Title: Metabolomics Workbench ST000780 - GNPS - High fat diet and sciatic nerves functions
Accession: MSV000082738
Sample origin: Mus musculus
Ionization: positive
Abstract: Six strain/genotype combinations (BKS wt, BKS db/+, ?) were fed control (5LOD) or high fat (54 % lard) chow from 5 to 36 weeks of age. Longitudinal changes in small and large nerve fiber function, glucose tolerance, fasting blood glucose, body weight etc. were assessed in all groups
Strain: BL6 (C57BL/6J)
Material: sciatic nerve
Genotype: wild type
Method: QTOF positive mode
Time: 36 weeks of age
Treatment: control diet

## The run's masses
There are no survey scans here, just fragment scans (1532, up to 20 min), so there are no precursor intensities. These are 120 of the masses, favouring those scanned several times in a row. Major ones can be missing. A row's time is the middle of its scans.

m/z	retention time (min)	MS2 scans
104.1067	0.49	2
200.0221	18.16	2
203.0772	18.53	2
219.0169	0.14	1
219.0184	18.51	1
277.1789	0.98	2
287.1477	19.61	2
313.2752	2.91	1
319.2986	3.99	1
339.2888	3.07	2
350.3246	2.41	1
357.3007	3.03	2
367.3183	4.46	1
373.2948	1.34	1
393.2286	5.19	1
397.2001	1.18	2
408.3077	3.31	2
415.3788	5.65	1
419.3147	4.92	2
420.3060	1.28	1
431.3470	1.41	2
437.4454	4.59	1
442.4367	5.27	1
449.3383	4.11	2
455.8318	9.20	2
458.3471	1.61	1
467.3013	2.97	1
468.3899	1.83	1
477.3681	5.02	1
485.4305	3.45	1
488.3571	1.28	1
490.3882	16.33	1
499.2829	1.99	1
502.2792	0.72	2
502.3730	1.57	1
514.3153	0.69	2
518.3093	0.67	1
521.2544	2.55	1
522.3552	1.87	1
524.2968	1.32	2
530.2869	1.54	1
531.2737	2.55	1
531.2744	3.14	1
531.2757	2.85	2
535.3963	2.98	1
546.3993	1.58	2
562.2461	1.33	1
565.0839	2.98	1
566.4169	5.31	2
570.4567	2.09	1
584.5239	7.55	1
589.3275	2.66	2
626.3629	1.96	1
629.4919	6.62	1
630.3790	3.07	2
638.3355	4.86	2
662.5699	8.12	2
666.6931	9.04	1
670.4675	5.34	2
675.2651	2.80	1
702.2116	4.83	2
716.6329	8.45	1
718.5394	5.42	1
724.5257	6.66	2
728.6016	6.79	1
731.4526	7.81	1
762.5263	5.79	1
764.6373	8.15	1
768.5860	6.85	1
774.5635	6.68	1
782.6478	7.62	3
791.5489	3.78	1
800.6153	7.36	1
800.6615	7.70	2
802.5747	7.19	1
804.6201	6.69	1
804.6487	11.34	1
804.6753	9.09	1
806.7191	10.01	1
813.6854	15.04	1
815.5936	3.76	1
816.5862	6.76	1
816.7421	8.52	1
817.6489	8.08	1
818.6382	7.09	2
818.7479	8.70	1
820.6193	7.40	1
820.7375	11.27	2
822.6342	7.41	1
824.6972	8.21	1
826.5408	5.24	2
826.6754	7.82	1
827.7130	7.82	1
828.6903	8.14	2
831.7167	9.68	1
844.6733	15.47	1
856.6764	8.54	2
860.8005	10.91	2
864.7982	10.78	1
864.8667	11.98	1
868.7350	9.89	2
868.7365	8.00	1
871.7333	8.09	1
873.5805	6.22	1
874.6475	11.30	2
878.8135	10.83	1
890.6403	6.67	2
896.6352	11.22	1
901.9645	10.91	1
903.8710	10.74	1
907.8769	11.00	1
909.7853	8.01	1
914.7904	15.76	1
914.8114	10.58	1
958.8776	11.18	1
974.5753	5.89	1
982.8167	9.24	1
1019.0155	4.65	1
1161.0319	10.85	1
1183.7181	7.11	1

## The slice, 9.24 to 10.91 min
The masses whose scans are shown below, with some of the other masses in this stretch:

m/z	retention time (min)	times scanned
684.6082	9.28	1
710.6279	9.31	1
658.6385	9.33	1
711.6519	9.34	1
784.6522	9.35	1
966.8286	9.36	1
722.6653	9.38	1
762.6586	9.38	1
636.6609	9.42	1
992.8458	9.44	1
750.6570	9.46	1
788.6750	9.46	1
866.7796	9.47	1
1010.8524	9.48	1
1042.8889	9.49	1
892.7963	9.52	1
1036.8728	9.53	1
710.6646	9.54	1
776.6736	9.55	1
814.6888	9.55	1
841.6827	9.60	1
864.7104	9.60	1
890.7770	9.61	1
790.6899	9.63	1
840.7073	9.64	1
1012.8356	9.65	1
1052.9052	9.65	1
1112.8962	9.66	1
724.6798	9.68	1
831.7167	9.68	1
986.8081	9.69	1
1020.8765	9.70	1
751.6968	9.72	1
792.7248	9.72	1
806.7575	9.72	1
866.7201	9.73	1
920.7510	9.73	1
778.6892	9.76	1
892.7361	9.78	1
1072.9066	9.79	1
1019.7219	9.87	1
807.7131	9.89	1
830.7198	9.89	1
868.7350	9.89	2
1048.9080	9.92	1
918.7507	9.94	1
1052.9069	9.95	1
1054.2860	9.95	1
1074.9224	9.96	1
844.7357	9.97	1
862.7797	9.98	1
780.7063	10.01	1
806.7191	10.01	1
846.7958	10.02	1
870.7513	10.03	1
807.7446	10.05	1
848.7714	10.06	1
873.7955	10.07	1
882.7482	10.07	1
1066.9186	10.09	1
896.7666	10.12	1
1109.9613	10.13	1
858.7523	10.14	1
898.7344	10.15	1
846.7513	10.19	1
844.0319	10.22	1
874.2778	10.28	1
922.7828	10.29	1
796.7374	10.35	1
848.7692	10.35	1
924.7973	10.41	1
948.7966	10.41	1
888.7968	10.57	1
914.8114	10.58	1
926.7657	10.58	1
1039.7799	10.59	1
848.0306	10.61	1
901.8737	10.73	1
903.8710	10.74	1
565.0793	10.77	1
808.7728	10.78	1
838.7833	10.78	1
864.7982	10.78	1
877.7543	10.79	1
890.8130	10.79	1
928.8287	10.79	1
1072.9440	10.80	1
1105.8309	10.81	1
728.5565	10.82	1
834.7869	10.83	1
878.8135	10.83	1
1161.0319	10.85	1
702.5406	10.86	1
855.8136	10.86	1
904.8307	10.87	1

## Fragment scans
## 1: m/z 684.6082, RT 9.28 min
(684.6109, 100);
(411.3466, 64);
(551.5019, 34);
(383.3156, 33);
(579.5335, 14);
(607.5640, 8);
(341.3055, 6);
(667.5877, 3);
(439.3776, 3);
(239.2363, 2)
Level 3: TG 38:0 | C41H78O6 | [M+NH4]+. Sum composition; the individual chains are not resolved.
Peaks: 341.3055 C21H41O3+; 383.3156 C23H43O4+; 411.3466 C25H47O4+; 439.3776 C27H51O4+; 551.5019 C35H67O4+; 579.5335 C37H71O4+; 607.5640 C39H75O4+ loss of C2H7NO2; 667.5877 C41H79O6+ loss of NH3; 684.6109 C41H82NO6+ (precursor)

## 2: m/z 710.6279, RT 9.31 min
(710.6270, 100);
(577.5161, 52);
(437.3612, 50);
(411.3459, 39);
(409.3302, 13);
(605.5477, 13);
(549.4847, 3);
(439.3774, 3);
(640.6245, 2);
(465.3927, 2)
triacylglycerol; TG 40:1; C43H80O6; [M+NH4]+.
Peaks: 409.3302 C25H45O4+; 411.3459 C25H47O4+; 437.3612 C27H49O4+; 439.3774 C27H51O4+; 549.4847 C35H65O4+; 577.5161 C37H69O4+; 605.5477 C39H73O4+; 640.6245 C40H82NO4+ loss of C3H2O2; 710.6270 C43H84NO6+ (precursor)

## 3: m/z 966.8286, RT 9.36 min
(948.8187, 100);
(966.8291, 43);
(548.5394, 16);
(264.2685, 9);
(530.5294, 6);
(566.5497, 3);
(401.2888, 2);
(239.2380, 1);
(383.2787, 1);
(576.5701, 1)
Likely formula C58H111NO9 ([M+H]+, ion C58H112NO9+).
Peaks: 264.2685 C18H34N+; 548.5394 C36H70NO2+; 948.8187 C58H110NO8+ loss of H2O; 966.8291 C58H112NO9+ (precursor)
Ranked candidates for C58H111NO9 [M+H]+: CCCCCCCCCCCCCC=CC(O)C(COC1OC(CO)C(O)C(O)C1OC(=O)CCCCCCCCCCCCCCC)NC(=O)CCCCCCCCCCCCCCCCC (in silico): 17%; CCCCCCCCCCCCCC=CC(O)C(COC1OC(COC(=O)CCCCCCCCCCCCCCC)C(O)C(O)C1O)NC(=O)CCCCCCCCCCCCCCCCC (in silico): 3%; other: 80%

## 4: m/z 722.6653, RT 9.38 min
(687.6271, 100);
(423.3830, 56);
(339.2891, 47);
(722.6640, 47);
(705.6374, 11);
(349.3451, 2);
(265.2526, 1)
Level 3: DG 18:1_24:1 | C45H84O5 | [M+NH4]+.
Peaks: 339.2891 C21H39O3+; 423.3830 C27H51O3+; 687.6271 C45H83O4+ loss of H2O + NH3; 705.6374 C45H85O5+ loss of NH3; 722.6640 C45H88NO5+ (precursor)

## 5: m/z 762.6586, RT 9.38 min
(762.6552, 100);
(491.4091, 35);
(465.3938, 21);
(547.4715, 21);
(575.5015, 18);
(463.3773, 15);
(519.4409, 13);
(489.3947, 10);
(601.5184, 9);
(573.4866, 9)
[M+NH4]+ of TG 44:3, C47H84O6 (rule-based lipid annotation).
Peaks: 463.3773 C29H51O4+; 465.3938 C29H53O4+; 489.3947 C31H53O4+; 491.4091 C31H55O4+; 519.4409 C33H59O4+; 547.4715 C35H63O4+; 573.4866 C37H65O4+; 575.5015 C37H67O4+; 601.5184 C39H69O4+; 762.6552 C47H88NO6+ (precursor)

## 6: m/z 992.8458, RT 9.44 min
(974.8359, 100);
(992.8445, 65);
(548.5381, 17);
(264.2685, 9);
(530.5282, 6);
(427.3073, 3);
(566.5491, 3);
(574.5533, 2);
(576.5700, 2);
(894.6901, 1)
Likely formula C60H113NO9 ([M+H]+, ion C60H114NO9+). Likely class: Sphingolipids.
Peaks: 264.2685 C18H34N+; 548.5381 C36H70NO2+; 974.8359 C60H112NO8+ loss of H2O; 992.8445 C60H114NO9+ (precursor)
Ranked candidates for C60H113NO9 [M+H]+: CCCCCCCCC=CCCCCCCCC(=O)OCC1OC(OCC(NC(=O)CCCCCCCCCCCCCCCCC)C(O)C=CCCCCCCCCCCCCC)C(O)C(O)C1O (in silico): 9%; CCCCCCC=CCCCCCCCCCC(=O)OC1C(OCC(NC(=O)CCCCCCCCCCCCCCCCC)C(O)C=CCCCCCCCCCCCCC)OC(CO)C(O)C1O (in silico): 6%; other: 85%

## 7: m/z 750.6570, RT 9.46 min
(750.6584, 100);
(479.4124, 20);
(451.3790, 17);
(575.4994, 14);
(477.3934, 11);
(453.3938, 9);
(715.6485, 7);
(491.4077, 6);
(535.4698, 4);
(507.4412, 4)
Composition C46H88NO6+; not identified further. Likely class: Glycerolipids.
Peaks: 451.3790 C28H51O4+; 453.3938 C28H53O4+; 477.3934 C30H53O4+; 479.4124 C30H55O4+; 491.4077 C31H55O4+; 507.4412 C32H59O4+; 535.4698 C34H63O4+; 715.6485 C46H85NO4+•; 750.6584 C46H88NO6+ (precursor)

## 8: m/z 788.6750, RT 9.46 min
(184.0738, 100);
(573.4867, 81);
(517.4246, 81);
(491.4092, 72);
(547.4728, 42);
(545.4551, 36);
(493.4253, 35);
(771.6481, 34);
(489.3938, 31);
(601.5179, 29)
Lipid: TG 46:4 (C49H86O6, [M+NH4]+).
Peaks: 489.3938 C31H53O4+; 491.4092 C31H55O4+; 493.4253 C31H57O4+; 517.4246 C33H57O4+; 545.4551 C35H61O4+; 547.4728 C35H63O4+; 573.4867 C37H65O4+; 601.5179 C39H69O4+; 771.6481 C49H87O6+ loss of NH3

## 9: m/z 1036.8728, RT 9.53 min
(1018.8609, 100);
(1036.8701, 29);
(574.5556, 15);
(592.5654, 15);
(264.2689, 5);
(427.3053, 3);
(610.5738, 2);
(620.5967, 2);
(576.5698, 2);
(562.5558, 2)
Likely formula C62H117NO10 ([M+H]+, ion C62H118NO10+). Likely class: Sphingolipids.
Peaks: 264.2689 C18H34N+; 574.5556 C38H72NO2+; 592.5654 C38H74NO3+; 1018.8609 C62H116NO9+ loss of H2O; 1036.8701 C62H118NO10+ (precursor)

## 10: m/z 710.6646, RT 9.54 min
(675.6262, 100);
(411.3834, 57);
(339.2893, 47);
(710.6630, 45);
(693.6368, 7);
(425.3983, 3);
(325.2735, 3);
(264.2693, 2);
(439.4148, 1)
Level 3: DG 18:1_23:0 | C44H84O5 | [M+NH4]+.
Peaks: 339.2893 C21H39O3+; 411.3834 C26H51O3+; 675.6262 C44H83O4+ loss of H2O + NH3; 693.6368 C44H85O5+ loss of NH3; 710.6630 C44H88NO5+ (precursor)

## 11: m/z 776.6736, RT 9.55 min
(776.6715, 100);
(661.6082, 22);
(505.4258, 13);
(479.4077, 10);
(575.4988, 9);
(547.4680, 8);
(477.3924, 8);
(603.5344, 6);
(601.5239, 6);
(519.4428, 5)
[M+NH4]+ of TG 45:3, C48H86O6 (rule-based lipid annotation).
Peaks: 477.3924 C30H53O4+; 479.4077 C30H55O4+; 505.4258 C32H57O4+; 519.4428 C33H59O4+; 601.5239 C39H69O4+; 603.5344 C39H71O4+; 776.6715 C48H90NO6+ (precursor)

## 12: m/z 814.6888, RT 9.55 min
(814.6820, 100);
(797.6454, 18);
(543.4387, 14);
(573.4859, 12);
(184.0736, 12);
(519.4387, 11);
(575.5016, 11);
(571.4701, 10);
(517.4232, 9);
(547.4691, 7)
Level 3: TG 48:5 | C51H88O6 | [M+NH4]+.
Peaks: 517.4232 C33H57O4+; 519.4387 C33H59O4+; 543.4387 C35H59O4+; 547.4691 C35H63O4+; 571.4701 C37H63O4+; 573.4859 C37H65O4+; 575.5016 C37H67O4+

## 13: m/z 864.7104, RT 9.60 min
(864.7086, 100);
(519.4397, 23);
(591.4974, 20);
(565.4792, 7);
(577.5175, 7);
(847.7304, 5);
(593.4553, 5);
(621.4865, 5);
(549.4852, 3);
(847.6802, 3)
Level 3: TG 52:8 | C55H90O6 | [M+NH4]+.
Peaks: 519.4397 C33H59O4+; 549.4852 C35H65O4+; 565.4792 C35H65O5+; 577.5175 C37H69O4+; 591.4974 C37H67O5+; 593.4553 C39H61O4+; 621.4865 C41H65O4+; 847.6802 C55H91O6+ loss of NH3; 864.7086 C55H94NO6+ (precursor)

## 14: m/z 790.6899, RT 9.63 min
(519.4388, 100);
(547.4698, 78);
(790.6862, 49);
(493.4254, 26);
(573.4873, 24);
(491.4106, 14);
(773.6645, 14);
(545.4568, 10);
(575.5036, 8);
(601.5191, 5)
triacylglycerol; TG 46:3; C49H88O6; [M+NH4]+.
Peaks: 491.4106 C31H55O4+; 493.4254 C31H57O4+; 519.4388 C33H59O4+; 545.4568 C35H61O4+; 547.4698 C35H63O4+; 573.4873 C37H65O4+; 575.5036 C37H67O4+; 601.5191 C39H69O4+; 773.6645 C49H89O6+ loss of NH3; 790.6862 C49H92NO6+ (precursor)

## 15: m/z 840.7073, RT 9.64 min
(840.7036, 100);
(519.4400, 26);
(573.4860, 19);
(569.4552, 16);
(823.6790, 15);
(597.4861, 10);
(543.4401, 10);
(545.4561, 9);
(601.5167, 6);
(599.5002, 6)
[M+NH4]+ of TG 50:6, C53H90O6 (rule-based lipid annotation). Only the total of carbons and double bonds is known.
Peaks: 519.4400 C33H59O4+; 543.4401 C35H59O4+; 545.4561 C35H61O4+; 569.4552 C37H61O4+; 573.4860 C37H65O4+; 597.4861 C39H65O4+; 599.5002 C39H67O4+; 601.5167 C39H69O4+; 823.6790 C53H91O6+ loss of NH3; 840.7036 C53H94NO6+ (precursor)

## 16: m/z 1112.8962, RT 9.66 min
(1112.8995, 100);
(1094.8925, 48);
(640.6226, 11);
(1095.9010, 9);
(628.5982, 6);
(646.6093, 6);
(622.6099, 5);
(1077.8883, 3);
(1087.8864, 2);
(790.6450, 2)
Ion formula probably C66H123NNaO10+. This ion alone may not settle the call.
Peaks: 622.6099 C40H80NO3+; 628.5982 C40H79NNaO2+; 640.6226 C40H82NO4+; 1094.8925 C66H121NNaO9+ loss of H2O; 1095.9010 C66H122NNaO9+•; 1112.8995 C66H123NNaO10+ (precursor)

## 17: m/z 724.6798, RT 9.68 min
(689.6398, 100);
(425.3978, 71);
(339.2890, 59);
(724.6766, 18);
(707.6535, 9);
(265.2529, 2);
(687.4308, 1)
diacylglycerol; DG 18:1_24:0; C45H86O5; [M+NH4]+.
Peaks: 339.2890 C21H39O3+; 425.3978 C27H53O3+; 689.6398 C45H85O4+ loss of H2O + NH3; 707.6535 C45H87O5+ loss of NH3; 724.6766 C45H90NO5+ (precursor)

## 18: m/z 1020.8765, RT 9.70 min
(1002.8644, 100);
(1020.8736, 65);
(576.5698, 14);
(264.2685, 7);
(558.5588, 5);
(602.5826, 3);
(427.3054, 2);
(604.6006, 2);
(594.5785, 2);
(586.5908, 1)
Likely formula C62H117NO9 ([M+H]+, ion C62H118NO9+). Likely class: Sphingolipids.
Peaks: 264.2685 C18H34N+; 576.5698 C38H74NO2+; 1002.8644 C62H116NO8+ loss of H2O; 1020.8736 C62H118NO9+ (precursor)
Ranked candidates for C62H117NO9 [M+H]+: CCCCCCC=CCCCCCCCCCC(=O)OC1C(OCC(NC(=O)CCCCCCCCCCCCCCCCCCC)C(O)C=CCCCCCCCCCCCCC)OC(CO)C(O)C1O (in silico): 9%; CCCCCCCCC=CCCCCCCCC(=O)OCC1OC(OCC(NC(=O)CCCCCCCCCCCCCCCCCCC)C(O)C=CCCCCCCCCCCCCC)C(O)C(O)C1O (in silico): 5%; other: 86%

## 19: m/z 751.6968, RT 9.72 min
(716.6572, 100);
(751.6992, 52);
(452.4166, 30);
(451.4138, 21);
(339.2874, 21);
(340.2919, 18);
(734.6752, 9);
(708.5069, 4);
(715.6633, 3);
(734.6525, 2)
Ion formula probably C47H92NO5+. What was isolated is the M+1 isotope of that ion.

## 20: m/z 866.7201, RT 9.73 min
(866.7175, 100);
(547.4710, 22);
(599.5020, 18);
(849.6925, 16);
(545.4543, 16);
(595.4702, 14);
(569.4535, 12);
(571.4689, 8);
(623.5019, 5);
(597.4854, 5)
Lipid: TG 52:7 (C55H92O6, [M+NH4]+).
Peaks: 545.4543 C35H61O4+; 547.4710 C35H63O4+; 569.4535 C37H61O4+; 571.4689 C37H63O4+; 595.4702 C39H63O4+; 597.4854 C39H65O4+; 599.5020 C39H67O4+; 623.5019 C41H67O4+; 849.6925 C55H93O6+ loss of NH3; 866.7175 C55H96NO6+ (precursor)

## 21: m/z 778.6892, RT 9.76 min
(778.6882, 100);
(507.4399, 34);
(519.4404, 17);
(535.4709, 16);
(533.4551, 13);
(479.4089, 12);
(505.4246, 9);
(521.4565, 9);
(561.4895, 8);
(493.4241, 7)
Lipid: TG 45:2 (C48H88O6, [M+NH4]+).
Peaks: 479.4089 C30H55O4+; 493.4241 C31H57O4+; 505.4246 C32H57O4+; 507.4399 C32H59O4+; 519.4404 C33H59O4+; 521.4565 C33H61O4+; 533.4551 C34H61O4+; 535.4709 C34H63O4+; 561.4895 C36H65O4+; 778.6882 C48H92NO6+ (precursor)

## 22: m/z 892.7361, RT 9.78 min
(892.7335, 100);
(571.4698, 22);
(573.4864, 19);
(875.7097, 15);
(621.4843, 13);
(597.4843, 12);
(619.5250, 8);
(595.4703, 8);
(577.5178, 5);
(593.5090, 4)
Lipid: TG 54:8 (C57H94O6, [M+NH4]+). Only the total of carbons and double bonds is known.
Peaks: 571.4698 C37H63O4+; 573.4864 C37H65O4+; 577.5178 C37H69O4+; 595.4703 C39H63O4+; 597.4843 C39H65O4+; 621.4843 C41H65O4+; 875.7097 C57H95O6+ loss of NH3; 892.7335 C57H98NO6+ (precursor)

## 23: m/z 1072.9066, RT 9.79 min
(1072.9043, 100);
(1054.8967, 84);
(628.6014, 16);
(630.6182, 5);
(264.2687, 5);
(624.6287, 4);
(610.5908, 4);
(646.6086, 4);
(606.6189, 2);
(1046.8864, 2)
[M+H]+ of HexCer 60:5;O3, C66H121NO9.
Peaks: 264.2687 C18H34N+; 610.5908 C42H76NO+; 624.6287 C40H82NO3+; 628.6014 C42H78NO2+; 630.6182 C42H80NO2+; 1054.8967 C66H120NO8+ loss of H2O; 1072.9043 C66H122NO9+ (precursor)

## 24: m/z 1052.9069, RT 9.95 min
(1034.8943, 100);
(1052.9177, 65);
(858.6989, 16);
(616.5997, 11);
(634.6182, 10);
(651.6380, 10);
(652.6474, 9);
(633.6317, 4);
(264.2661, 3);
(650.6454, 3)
Likely formula C63H121NO10 ([M+H]+, ion C63H122NO10+). Likely class: Sphingolipids.
Peaks: 616.5997 C41H78NO2+; 634.6182 C41H80NO3+; 858.6989 C49H96NO10+; 1034.8943 C63H120NO9+ loss of H2O; 1052.9177 C63H122NO10+ (precursor)
Ranked candidates for C63H121NO10 [M+H]+: CCCCCCCCCCCCC=CC(O)C(COC1OC(CO)C(O)C(O)C1OC(=O)CCCCCCCCCCCCCCC)NC(=O)C(O)CCCCCCCCCCCCCCCCCCCCCC: 18%; CCCCCCCCCCCCCC=CC(O)C(COC1OC(CO)C(O)C(O)C1OC(=O)CCCCCCCCCCCCCCC)NC(=O)C(O)CCCCCCCCCCCCCCCCCCCCC (in silico): 8%; other: 74%

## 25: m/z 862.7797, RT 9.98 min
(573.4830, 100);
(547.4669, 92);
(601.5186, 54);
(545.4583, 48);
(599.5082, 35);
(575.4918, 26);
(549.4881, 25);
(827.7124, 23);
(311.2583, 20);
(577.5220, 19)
Ion formula probably C54H104NO6+.

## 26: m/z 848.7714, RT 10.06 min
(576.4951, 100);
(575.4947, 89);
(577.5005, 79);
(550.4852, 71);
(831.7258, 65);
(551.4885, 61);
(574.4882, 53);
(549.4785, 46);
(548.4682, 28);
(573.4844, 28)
Formula: undetermined. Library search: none. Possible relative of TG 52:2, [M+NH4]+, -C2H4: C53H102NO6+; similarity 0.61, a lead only.

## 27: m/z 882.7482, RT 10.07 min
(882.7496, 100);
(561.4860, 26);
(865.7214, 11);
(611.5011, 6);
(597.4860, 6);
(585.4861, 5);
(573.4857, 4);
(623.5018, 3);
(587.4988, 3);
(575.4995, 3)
Composition C56H100NO6+; not identified further. Likely class: Glycerolipids.
Peaks: 561.4860 C36H65O4+; 573.4857 C37H65O4+; 575.4995 C37H67O4+; 585.4861 C38H65O4+; 597.4860 C39H65O4+; 611.5011 C40H67O4+; 623.5018 C41H67O4+; 882.7496 C56H100NO6+ (precursor)

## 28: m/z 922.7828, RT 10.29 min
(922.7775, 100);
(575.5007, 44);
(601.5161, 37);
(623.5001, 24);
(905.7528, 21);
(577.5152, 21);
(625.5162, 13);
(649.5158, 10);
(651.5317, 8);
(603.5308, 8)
Level 4: C59H104NO6+.
Peaks: 575.5007 C37H67O4+; 577.5152 C37H69O4+; 601.5161 C39H69O4+; 603.5308 C39H71O4+; 623.5001 C41H67O4+; 625.5162 C41H69O4+; 649.5158 C43H69O4+; 651.5317 C43H71O4+; 922.7775 C59H104NO6+ (precursor)

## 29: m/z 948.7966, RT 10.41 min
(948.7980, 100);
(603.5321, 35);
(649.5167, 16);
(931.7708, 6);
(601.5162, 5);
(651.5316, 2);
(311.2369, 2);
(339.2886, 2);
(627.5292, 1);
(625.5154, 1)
[M+NH4]+ of TG 58:8, C61H102O6 (rule-based lipid annotation). Only the total of carbons and double bonds is known.
Peaks: 311.2369 C22H31O+; 339.2886 C21H39O3+; 601.5162 C39H69O4+; 603.5321 C39H71O4+; 649.5167 C43H69O4+; 651.5316 C43H71O4+; 931.7708 C61H103O6+ loss of NH3; 948.7980 C61H106NO6+ (precursor)

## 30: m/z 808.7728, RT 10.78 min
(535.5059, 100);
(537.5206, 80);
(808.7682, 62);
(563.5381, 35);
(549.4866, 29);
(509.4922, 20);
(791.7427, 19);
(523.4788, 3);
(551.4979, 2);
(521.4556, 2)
Level 4: C51H98O5 | [M+NH4]+.
Peaks: 509.4922 C33H65O3+; 535.5059 C35H67O3+; 537.5206 C35H69O3+; 563.5381 C37H71O3+; 808.7682 C51H102NO5+ (precursor)

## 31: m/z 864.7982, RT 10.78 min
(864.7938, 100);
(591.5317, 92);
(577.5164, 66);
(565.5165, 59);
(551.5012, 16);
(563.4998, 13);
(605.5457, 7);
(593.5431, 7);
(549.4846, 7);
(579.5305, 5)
[M+NH4]+ of TG 51:1, C54H102O6 (rule-based lipid annotation).
Peaks: 549.4846 C35H65O4+; 551.5012 C35H67O4+; 563.4998 C36H67O4+; 565.5165 C36H69O4+; 577.5164 C37H69O4+; 591.5317 C38H71O4+; 864.7938 C54H106NO6+ (precursor)

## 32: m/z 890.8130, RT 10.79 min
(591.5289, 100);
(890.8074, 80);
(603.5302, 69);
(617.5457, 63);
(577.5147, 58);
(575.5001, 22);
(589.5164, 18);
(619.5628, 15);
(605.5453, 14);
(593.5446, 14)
[M+NH4]+ of TG 53:2, C56H104O6 (rule-based lipid annotation).
Peaks: 575.5001 C37H67O4+; 589.5164 C38H69O4+; 619.5628 C40H75O4+; 890.8074 C56H108NO6+ (precursor)

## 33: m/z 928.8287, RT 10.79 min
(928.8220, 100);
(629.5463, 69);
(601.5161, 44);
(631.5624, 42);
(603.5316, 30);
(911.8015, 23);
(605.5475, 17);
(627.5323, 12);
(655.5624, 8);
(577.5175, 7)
[M+NH4]+ of TG 56:4, C59H106O6 (rule-based lipid annotation).
Peaks: 577.5175 C37H69O4+; 601.5161 C39H69O4+; 603.5316 C39H71O4+; 605.5475 C39H73O4+; 627.5323 C41H71O4+; 629.5463 C41H73O4+; 631.5624 C41H75O4+; 655.5624 C43H75O4+; 911.8015 C59H107O6+ loss of NH3

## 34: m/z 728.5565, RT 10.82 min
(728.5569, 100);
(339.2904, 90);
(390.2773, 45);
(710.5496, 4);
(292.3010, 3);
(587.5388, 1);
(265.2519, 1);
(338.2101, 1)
Likely formula C41H78NO7P ([M+H]+, ion C41H79NO7P+). Likely class: Glycerophospholipids.
Peaks: 339.2904 C21H39O3+; 710.5496 C41H77NO6P+ loss of H2O; 728.5569 C41H79NO7P+ (precursor)

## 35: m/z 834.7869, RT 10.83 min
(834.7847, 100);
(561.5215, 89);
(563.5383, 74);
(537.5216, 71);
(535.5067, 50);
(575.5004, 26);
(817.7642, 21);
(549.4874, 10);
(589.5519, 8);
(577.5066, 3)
Likely formula C53H100O5 ([M+NH4]+, ion C53H104NO5+). Likely class: Glycerolipids.
Peaks: 535.5067 C35H67O3+; 537.5216 C35H69O3+; 549.4874 C35H65O4+; 561.5215 C37H69O3+; 563.5383 C37H71O3+; 589.5519 C39H73O3+; 817.7642 C53H101O5+ loss of NH3; 834.7847 C53H104NO5+ (precursor)

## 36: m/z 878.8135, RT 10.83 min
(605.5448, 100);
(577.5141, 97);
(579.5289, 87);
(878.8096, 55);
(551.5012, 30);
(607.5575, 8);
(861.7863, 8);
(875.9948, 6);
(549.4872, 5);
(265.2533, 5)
triacylglycerol; TG 52:1; C55H104O6; [M+NH4]+.
Peaks: 265.2533 C18H33O+; 549.4872 C35H65O4+; 551.5012 C35H67O4+; 861.7863 C55H105O6+ loss of NH3; 878.8096 C55H108NO6+ (precursor)

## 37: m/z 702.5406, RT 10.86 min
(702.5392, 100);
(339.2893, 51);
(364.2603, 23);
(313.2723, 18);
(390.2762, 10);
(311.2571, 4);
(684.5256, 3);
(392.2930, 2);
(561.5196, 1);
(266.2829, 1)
Likely formula C39H76NO7P ([M+H]+, ion C39H77NO7P+). Likely class: Glycerophospholipids.
Peaks: 311.2571 C19H35O3+; 313.2723 C19H37O3+; 339.2893 C21H39O3+; 364.2603 C18H39NO4P+; 390.2762 C20H41NO4P+; 392.2930 C20H43NO4P+; 702.5392 C39H77NO7P+ (precursor)

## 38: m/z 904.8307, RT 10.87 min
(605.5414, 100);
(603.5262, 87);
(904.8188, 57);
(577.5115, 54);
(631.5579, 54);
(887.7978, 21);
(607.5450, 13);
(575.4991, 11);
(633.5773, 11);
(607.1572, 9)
Composition C57H110NO6+; not identified further. Likely class: Glycerolipids.
Peaks: 577.5115 C36H67NO4+•; 603.5262 C38H69NO4+•; 605.5414 C38H71NO4+•; 631.5579 C40H73NO4+•; 633.5773 C41H77O4+

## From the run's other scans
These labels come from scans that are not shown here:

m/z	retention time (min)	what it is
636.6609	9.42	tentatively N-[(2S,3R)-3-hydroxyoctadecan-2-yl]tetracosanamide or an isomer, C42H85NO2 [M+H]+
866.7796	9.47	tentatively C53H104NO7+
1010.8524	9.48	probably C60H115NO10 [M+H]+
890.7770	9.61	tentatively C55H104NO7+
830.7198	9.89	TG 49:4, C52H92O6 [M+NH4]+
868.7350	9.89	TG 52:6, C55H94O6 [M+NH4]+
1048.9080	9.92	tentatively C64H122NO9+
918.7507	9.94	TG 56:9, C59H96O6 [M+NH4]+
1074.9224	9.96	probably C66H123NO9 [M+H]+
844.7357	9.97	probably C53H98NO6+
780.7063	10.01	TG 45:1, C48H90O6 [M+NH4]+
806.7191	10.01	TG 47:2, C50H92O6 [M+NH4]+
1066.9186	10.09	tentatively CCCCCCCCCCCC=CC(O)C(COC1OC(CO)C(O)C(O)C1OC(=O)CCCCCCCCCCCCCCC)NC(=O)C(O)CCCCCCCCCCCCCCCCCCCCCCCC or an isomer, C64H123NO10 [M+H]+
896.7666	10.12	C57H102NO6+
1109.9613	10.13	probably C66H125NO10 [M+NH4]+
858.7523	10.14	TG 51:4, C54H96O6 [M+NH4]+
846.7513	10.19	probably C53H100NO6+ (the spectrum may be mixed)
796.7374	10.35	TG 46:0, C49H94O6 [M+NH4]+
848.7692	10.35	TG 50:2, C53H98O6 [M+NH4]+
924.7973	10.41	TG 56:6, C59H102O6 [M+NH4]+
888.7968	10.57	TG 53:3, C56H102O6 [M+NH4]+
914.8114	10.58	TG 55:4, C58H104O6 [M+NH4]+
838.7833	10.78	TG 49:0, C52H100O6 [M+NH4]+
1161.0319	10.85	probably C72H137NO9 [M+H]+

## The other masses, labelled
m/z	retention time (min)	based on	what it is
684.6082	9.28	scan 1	TG 38:0, C41H78O6 [M+NH4]+
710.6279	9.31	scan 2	TG 40:1, C43H80O6 [M+NH4]+
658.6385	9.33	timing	probably [M+Na]+ of the molecule that gives 636.6609 (C42H85NO2)
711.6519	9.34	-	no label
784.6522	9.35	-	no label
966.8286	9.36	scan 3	probably C58H111NO9 [M+H]+
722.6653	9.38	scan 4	DG 18:1_24:1, C45H84O5 [M+NH4]+
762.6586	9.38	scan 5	TG 44:3, C47H84O6 [M+NH4]+
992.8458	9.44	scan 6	probably C60H113NO9 [M+H]+
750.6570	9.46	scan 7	C46H88NO6+
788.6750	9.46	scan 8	TG 46:4, C49H86O6 [M+NH4]+
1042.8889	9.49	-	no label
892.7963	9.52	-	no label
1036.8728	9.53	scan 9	probably C62H117NO10 [M+H]+
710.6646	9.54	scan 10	DG 18:1_23:0, C44H84O5 [M+NH4]+
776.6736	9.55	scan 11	TG 45:3, C48H86O6 [M+NH4]+
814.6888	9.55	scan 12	TG 48:5, C51H88O6 [M+NH4]+
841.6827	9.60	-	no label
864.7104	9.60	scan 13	TG 52:8, C55H90O6 [M+NH4]+
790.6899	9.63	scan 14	TG 46:3, C49H88O6 [M+NH4]+
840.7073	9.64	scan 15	TG 50:6, C53H90O6 [M+NH4]+
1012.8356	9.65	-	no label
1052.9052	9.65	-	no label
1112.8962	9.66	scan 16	tentatively C66H123NNaO10+
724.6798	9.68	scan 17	DG 18:1_24:0, C45H86O5 [M+NH4]+
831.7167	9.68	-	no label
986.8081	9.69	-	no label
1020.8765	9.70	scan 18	probably C62H117NO9 [M+H]+
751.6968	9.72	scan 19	perhaps an isotope peak of C47H92NO5+
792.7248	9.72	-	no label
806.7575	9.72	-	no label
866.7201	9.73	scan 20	TG 52:7, C55H92O6 [M+NH4]+
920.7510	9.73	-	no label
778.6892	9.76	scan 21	TG 45:2, C48H88O6 [M+NH4]+
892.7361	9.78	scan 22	TG 54:8, C57H94O6 [M+NH4]+
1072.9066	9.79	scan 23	HexCer 60:5;O3, C66H121NO9 [M+H]+
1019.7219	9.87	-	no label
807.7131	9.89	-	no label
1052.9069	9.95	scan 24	probably C63H121NO10 [M+H]+
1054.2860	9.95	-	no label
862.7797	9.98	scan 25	tentatively C54H104NO6+
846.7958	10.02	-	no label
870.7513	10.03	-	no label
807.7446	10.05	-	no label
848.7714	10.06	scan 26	no label
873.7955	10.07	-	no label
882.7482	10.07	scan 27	C56H100NO6+
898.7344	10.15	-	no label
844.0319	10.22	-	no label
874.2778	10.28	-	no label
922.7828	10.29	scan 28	C59H104NO6+
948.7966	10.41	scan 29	TG 58:8, C61H102O6 [M+NH4]+
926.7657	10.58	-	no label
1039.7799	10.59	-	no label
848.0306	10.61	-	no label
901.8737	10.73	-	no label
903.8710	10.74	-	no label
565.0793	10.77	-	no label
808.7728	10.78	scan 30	probably C51H98O5 [M+NH4]+
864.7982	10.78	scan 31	TG 51:1, C54H102O6 [M+NH4]+
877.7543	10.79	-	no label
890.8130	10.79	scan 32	TG 53:2, C56H104O6 [M+NH4]+
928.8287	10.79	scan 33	TG 56:4, C59H106O6 [M+NH4]+
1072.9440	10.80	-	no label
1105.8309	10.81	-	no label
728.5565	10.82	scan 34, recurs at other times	probably C41H78NO7P [M+H]+ (perhaps background, or a peak's tail)
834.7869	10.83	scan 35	probably C53H100O5 [M+NH4]+
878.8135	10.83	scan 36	TG 52:1, C55H104O6 [M+NH4]+
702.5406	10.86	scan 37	probably C39H76NO7P [M+H]+
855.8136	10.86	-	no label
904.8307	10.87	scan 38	C57H110NO6+

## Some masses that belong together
- At 9.42 min, 2 masses probably come from one molecule, tentatively N-[(2S,3R)-3-hydroxyoctadecan-2-yl]tetracosanamide or an isomer (C42H85NO2): 636.6609 [M+H]+ and 658.6385 [M+Na]+.